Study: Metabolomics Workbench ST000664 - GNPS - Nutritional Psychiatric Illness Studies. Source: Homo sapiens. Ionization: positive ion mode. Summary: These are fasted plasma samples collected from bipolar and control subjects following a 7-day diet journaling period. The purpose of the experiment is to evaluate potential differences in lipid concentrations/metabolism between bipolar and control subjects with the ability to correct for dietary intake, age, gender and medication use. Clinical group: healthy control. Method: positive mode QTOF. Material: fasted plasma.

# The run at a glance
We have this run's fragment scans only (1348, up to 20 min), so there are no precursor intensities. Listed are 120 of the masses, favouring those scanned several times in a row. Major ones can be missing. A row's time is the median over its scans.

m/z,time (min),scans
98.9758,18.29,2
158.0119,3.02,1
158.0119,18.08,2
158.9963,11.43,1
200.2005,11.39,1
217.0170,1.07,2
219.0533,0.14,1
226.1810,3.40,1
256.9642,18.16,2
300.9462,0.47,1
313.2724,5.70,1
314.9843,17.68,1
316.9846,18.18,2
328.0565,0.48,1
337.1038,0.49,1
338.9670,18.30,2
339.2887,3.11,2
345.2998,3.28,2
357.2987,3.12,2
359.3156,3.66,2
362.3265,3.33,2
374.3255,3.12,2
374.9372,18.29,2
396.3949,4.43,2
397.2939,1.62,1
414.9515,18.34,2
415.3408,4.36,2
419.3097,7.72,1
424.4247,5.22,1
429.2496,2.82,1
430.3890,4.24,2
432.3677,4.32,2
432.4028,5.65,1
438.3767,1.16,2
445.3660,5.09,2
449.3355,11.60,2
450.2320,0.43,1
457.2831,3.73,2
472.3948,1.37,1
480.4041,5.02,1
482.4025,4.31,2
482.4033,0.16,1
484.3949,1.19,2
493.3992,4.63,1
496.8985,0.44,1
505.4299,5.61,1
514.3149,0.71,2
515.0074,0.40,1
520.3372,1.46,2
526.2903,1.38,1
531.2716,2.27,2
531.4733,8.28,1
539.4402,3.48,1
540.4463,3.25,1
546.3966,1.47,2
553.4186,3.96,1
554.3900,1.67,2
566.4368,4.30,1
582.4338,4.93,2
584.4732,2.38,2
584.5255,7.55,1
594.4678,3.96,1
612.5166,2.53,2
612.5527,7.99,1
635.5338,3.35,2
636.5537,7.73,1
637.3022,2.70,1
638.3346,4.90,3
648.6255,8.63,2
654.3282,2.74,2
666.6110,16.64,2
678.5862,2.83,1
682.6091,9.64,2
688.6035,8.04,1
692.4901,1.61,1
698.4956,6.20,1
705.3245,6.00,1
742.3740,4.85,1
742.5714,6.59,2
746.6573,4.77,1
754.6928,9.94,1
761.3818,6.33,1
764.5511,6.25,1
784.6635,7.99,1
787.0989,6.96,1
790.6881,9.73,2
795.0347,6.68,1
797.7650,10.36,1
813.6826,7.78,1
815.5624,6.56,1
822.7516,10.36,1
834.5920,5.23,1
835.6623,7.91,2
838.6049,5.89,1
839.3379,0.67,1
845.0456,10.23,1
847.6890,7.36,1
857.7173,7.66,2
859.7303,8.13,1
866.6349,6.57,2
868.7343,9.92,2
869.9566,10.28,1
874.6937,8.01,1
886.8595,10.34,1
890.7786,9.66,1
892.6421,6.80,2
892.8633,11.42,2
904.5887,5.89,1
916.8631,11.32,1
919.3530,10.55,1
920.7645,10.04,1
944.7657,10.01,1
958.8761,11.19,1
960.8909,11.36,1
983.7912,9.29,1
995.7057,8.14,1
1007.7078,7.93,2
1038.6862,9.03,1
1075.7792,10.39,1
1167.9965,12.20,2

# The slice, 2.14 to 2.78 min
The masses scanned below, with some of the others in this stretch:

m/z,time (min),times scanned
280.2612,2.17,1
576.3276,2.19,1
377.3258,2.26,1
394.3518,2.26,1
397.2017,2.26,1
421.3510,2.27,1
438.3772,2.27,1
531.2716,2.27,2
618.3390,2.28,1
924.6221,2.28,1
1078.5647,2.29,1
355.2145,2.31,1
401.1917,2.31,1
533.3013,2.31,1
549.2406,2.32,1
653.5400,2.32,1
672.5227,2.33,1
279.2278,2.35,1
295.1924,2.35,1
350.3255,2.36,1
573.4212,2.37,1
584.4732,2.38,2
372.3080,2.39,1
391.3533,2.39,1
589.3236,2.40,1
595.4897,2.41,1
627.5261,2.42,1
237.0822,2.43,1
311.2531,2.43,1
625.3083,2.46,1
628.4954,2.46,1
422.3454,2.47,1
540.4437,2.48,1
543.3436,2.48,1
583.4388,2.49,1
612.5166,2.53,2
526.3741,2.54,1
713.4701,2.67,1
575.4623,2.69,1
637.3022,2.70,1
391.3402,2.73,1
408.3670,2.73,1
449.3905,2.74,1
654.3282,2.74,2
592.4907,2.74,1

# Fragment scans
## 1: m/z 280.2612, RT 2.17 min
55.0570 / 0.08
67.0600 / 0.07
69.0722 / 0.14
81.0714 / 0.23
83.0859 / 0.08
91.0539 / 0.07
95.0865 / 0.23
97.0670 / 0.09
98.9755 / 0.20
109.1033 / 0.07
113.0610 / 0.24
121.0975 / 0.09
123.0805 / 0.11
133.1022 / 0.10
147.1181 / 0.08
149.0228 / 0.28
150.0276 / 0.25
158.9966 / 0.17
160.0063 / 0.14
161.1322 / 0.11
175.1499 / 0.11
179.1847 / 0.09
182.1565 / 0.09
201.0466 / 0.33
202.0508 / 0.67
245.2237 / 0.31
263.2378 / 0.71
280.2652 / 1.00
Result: Composition C18H34NO+; not identified further.

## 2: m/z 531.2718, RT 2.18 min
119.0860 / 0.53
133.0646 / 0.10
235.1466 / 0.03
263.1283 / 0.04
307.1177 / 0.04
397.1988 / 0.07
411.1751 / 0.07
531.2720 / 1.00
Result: Ion formula probably C33H39O6+. Another ion of the same compound would help confirm this.
Annotated peaks: m/z 119.0860 C9H11+ | m/z 133.0646 C9H9O+ | m/z 235.1466 C18H19+ | m/z 263.1283 C15H19O4+ | m/z 307.1177 C16H19O6+ | m/z 397.1988 C24H29O5+ | m/z 531.2720 C33H39O6+ precursor

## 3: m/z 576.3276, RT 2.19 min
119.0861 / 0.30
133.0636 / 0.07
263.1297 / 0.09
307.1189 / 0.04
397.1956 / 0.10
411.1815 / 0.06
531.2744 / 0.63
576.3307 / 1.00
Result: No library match. Formula: undetermined. Losses from the precursor: C2H7N to 531.2744. Small ions: 119.0861 C9H11+.

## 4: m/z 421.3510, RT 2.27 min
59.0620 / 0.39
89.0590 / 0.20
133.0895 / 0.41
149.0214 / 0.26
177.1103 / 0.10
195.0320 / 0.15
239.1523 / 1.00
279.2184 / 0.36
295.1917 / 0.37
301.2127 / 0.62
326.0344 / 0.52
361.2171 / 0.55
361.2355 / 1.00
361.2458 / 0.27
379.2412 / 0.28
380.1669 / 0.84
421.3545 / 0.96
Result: Composition C23H49O6+; not identified further. This scan alone may not settle the call.

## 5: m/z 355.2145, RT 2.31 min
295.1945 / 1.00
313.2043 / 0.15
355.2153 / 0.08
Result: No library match. Ranked ion formulas (unconfirmed): C17H31N4O2S+ 0.33. Losses from the precursor: C2H2O to 313.2043, C2H4O2 to 295.1945.

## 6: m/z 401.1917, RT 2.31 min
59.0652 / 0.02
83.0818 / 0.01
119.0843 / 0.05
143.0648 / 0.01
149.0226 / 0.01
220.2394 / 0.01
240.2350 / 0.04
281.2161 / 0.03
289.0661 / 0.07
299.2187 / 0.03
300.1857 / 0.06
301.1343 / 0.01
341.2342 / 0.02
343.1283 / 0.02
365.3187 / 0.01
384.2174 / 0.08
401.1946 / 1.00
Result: C21H30NaO6+; most likely C21H30O6 as [M+Na]+. No structure assigned.

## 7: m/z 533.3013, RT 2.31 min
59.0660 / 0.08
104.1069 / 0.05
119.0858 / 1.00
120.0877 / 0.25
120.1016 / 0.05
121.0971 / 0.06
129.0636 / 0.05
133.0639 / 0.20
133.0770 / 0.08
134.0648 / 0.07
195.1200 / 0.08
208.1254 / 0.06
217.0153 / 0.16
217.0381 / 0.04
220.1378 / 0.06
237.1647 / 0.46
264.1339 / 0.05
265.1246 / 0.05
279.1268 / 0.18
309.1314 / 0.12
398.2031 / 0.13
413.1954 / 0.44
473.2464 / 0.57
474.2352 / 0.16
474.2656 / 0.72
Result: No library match. Formula: undetermined. Small ions: 119.0858 C9H11+, 104.1069 C5H14NO+.

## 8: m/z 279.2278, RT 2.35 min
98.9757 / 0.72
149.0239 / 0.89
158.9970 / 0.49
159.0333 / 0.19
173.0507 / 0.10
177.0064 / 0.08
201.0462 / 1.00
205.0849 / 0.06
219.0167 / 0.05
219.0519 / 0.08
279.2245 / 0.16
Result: Ion formula probably C16H32NaO2+. Another ion of the same compound would help confirm this. Some main peaks are unassigned, so the spectrum may be mixed.

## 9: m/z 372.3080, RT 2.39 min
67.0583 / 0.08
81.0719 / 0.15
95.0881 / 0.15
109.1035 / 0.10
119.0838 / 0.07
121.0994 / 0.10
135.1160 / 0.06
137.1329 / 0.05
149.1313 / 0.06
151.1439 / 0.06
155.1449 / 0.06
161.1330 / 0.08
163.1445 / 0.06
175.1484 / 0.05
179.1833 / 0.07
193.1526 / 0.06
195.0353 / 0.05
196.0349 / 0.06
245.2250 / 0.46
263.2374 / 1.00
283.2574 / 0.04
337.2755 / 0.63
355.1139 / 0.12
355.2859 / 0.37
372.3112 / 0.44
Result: Tentatively the lipid MG 18:2 (C21H38O4, [M+NH4]+). This scan alone may not settle the call.
Annotated peaks: m/z 135.1160 C10H15+ | m/z 137.1329 C10H17+ | m/z 161.1330 C12H17+ | m/z 175.1484 C13H19+ | m/z 245.2250 C18H29+ | m/z 263.2374 C18H31O+ | m/z 337.2755 C21H37O3+ (H2O + NH3 lost) | m/z 355.2859 C21H39O4+ (NH3 lost) | m/z 372.3112 C21H42NO4+ precursor

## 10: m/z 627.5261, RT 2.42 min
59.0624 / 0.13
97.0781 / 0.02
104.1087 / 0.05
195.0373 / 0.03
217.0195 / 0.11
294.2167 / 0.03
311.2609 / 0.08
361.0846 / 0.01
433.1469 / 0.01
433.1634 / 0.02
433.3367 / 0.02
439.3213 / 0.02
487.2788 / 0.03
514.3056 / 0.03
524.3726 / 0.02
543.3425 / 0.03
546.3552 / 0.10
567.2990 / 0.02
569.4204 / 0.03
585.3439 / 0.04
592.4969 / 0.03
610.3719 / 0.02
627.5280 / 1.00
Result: Ion formula probably C36H71N2O6+. Another ion of the same compound would help confirm this.

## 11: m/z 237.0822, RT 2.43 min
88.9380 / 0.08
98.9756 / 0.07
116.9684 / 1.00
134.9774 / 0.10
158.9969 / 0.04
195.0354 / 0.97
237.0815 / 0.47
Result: Likely inorganic or metal-containing ion.

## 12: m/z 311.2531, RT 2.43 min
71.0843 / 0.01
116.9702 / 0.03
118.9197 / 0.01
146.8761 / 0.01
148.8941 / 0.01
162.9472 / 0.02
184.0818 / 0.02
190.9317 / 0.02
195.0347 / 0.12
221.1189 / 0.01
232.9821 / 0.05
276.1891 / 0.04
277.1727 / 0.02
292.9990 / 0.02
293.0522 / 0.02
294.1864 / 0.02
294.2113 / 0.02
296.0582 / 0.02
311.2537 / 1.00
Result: Ion formula probably C17H36NaO3+. Another ion of the same compound would help confirm this.

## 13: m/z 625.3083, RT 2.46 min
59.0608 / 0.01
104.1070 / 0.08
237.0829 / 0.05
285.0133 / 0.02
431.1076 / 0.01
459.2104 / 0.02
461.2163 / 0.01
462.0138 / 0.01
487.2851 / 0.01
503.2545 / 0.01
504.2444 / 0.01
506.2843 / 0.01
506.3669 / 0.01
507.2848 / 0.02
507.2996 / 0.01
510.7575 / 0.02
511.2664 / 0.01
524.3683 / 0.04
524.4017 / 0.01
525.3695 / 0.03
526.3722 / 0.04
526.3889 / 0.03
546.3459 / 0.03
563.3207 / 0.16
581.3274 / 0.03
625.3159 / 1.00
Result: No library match. Formula: undetermined. Small ions: 104.1070 C5H14NO+, 59.0608 C2H7N2+. Often a marker: 104.1070 (choline); isomers are possible.

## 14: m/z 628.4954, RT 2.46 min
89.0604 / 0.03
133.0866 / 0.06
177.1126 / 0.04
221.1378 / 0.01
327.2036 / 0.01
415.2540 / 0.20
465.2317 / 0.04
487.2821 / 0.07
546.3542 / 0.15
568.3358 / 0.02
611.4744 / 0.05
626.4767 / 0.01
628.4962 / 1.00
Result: C32H70NO10+; most likely C32H66O10 as [M+NH4]+. No structure assigned.
Possible structures for C32H66O10 [M+NH4]+ (probability): CCCCCCCCCCCCCCOCCOCCOCCOCCOCCOCCOCCOCCOCCO, p=0.44 | CCCCCCCCCCCCC(C)OCCOCCOCCOCCOCCOCCOCCOCCOCCO (in silico), p=0.03 | not listed, p=0.53
Annotated peaks: m/z 89.0604 C4H9O2+ | m/z 133.0866 C6H13O3+ | m/z 177.1126 C8H17O4+ | m/z 221.1378 C10H21O5+ | m/z 415.2540 C18H39O10+ | m/z 611.4744 C32H67O10+ (NH3 lost) | m/z 628.4962 C32H70NO10+ precursor

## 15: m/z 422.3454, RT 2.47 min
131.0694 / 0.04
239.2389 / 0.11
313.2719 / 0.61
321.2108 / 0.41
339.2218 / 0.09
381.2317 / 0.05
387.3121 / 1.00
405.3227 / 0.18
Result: Tentatively [3-(2,3-dihydroxypropoxy)-2-hydroxypropyl] hexadecanoate, CCCCCCCCCCCCCCCC(=O)OCC(O)COCC(O)CO or a related isomer (C22H44O6, [M+NH4]+). Likely class: Glycerolipids.
Annotated peaks: m/z 131.0694 C6H11O3+ | m/z 313.2719 C19H37O3+ | m/z 387.3121 C22H43O5+ (H2O + NH3 lost) | m/z 405.3227 C22H45O6+ (NH3 lost)

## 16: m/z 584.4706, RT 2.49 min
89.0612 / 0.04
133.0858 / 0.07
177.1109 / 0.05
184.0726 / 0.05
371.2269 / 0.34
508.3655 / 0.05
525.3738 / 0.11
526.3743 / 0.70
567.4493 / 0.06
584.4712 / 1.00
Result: Composition C30H66NO9+; not identified further. This scan alone may not settle the call.

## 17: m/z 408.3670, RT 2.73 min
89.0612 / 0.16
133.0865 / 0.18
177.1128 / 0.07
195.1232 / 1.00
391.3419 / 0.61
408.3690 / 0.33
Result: Tentatively 2-[2-[2-(2-tetradecoxyethoxy)ethoxy]ethoxy]ethanol, CCCCCCCCCCCCCCOCCOCCOCCOCCO or a related isomer (C22H46O5, [M+NH4]+).
Annotated peaks: m/z 195.1232 C8H19O5+ | m/z 391.3419 C22H47O5+ (NH3 lost) | m/z 408.3690 C22H50NO5+ precursor

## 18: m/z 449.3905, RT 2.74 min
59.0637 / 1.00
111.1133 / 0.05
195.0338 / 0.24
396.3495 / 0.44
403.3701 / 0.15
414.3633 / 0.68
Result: Ion formula probably C24H53N2O5+. Another ion of the same compound would help confirm this.

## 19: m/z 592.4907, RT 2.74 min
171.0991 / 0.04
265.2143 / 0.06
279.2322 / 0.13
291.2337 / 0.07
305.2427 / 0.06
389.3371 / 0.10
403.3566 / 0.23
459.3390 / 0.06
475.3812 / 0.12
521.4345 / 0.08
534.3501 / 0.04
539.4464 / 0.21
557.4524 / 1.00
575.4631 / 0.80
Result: Ion formula probably C36H66NO5+. Another ion of the same compound would help confirm this.

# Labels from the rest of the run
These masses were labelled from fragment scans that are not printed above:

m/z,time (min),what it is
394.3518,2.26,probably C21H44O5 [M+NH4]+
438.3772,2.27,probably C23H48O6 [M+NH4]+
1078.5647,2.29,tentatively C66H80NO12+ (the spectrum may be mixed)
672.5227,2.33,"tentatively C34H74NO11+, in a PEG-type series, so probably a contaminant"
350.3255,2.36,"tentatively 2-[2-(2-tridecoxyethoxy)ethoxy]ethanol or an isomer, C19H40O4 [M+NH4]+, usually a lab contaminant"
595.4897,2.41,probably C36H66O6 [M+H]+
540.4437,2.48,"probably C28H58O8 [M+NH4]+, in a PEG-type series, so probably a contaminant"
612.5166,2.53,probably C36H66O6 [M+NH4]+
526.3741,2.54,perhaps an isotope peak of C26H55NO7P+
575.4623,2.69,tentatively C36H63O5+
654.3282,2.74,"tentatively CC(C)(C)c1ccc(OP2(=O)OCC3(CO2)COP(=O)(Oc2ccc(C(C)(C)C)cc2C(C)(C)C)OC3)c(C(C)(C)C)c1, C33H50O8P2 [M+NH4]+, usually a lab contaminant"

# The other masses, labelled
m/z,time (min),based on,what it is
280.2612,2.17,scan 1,probably C18H34NO+
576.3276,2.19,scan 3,no label
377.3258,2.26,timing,probably [M+H]+ of the molecule that gives 394.3518 (C21H44O5)
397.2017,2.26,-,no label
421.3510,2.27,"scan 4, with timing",probably [M+H]+ of the molecule that gives 438.3772 (C23H48O6)
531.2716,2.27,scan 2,tentatively C33H39O6+
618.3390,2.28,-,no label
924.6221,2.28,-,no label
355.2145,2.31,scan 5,no label
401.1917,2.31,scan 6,probably C21H30O6 [M+Na]+
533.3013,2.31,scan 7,no label
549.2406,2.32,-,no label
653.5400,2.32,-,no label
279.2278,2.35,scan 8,tentatively C16H32NaO2+ (the spectrum may be mixed)
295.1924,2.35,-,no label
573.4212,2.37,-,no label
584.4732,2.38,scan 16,"probably C30H66NO9+, in a PEG-type series, so probably a contaminant"
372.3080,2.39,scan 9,"tentatively MG 18:2, C21H38O4 [M+NH4]+"
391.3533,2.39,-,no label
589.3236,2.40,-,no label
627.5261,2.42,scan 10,tentatively C36H71N2O6+
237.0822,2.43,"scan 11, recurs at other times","probably an inorganic or metal-containing ion (perhaps background, or a peak's tail)"
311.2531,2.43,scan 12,tentatively C17H36NaO3+
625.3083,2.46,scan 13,no label
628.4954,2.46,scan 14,"probably C32H66O10 [M+NH4]+, in a PEG-type series, so probably a contaminant"
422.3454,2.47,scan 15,"tentatively [3-(2,3-dihydroxypropoxy)-2-hydroxypropyl] hexadecanoate or an isomer, C22H44O6 [M+NH4]+, usually a lab contaminant"
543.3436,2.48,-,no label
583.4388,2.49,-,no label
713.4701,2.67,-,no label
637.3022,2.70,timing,"probably [M+H]+ of the molecule that gives 654.3282 (C33H50O8P2), usually a lab contaminant"
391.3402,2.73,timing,"probably [M+H]+ of the molecule that gives 408.3670 (C22H46O5), usually a lab contaminant"
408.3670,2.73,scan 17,"tentatively 2-[2-[2-(2-tetradecoxyethoxy)ethoxy]ethoxy]ethanol or an isomer, C22H46O5 [M+NH4]+, usually a lab contaminant"
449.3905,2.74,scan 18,tentatively C24H53N2O5+
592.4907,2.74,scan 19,tentatively C36H66NO5+

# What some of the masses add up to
- At 2.26 min, 2 masses probably come from one molecule, C21H44O5: 394.3518 [M+NH4]+ and 377.3258 [M+H]+.
- At 2.27 min, 2 masses probably come from one molecule, C23H48O6: 438.3772 [M+NH4]+ and 421.3510 [M+H]+.
- At 2.73 min, 2 masses probably come from one molecule, tentatively 2-[2-[2-(2-tetradecoxyethoxy)ethoxy]ethoxy]ethanol or an isomer (C22H46O5), usually a lab contaminant: 408.3670 [M+NH4]+ and 391.3402 [M+H]+.
- At 2.74 min, 2 masses probably come from one molecule, tentatively CC(C)(C)c1ccc(OP2(=O)OCC3(CO2)COP(=O)(Oc2ccc(C(C)(C)C)cc2C(C)(C)C)OC3)c(C(C)(C)C)c1 (C33H50O8P2), usually a lab contaminant: 654.3282 [M+NH4]+ and 637.3022 [M+H]+.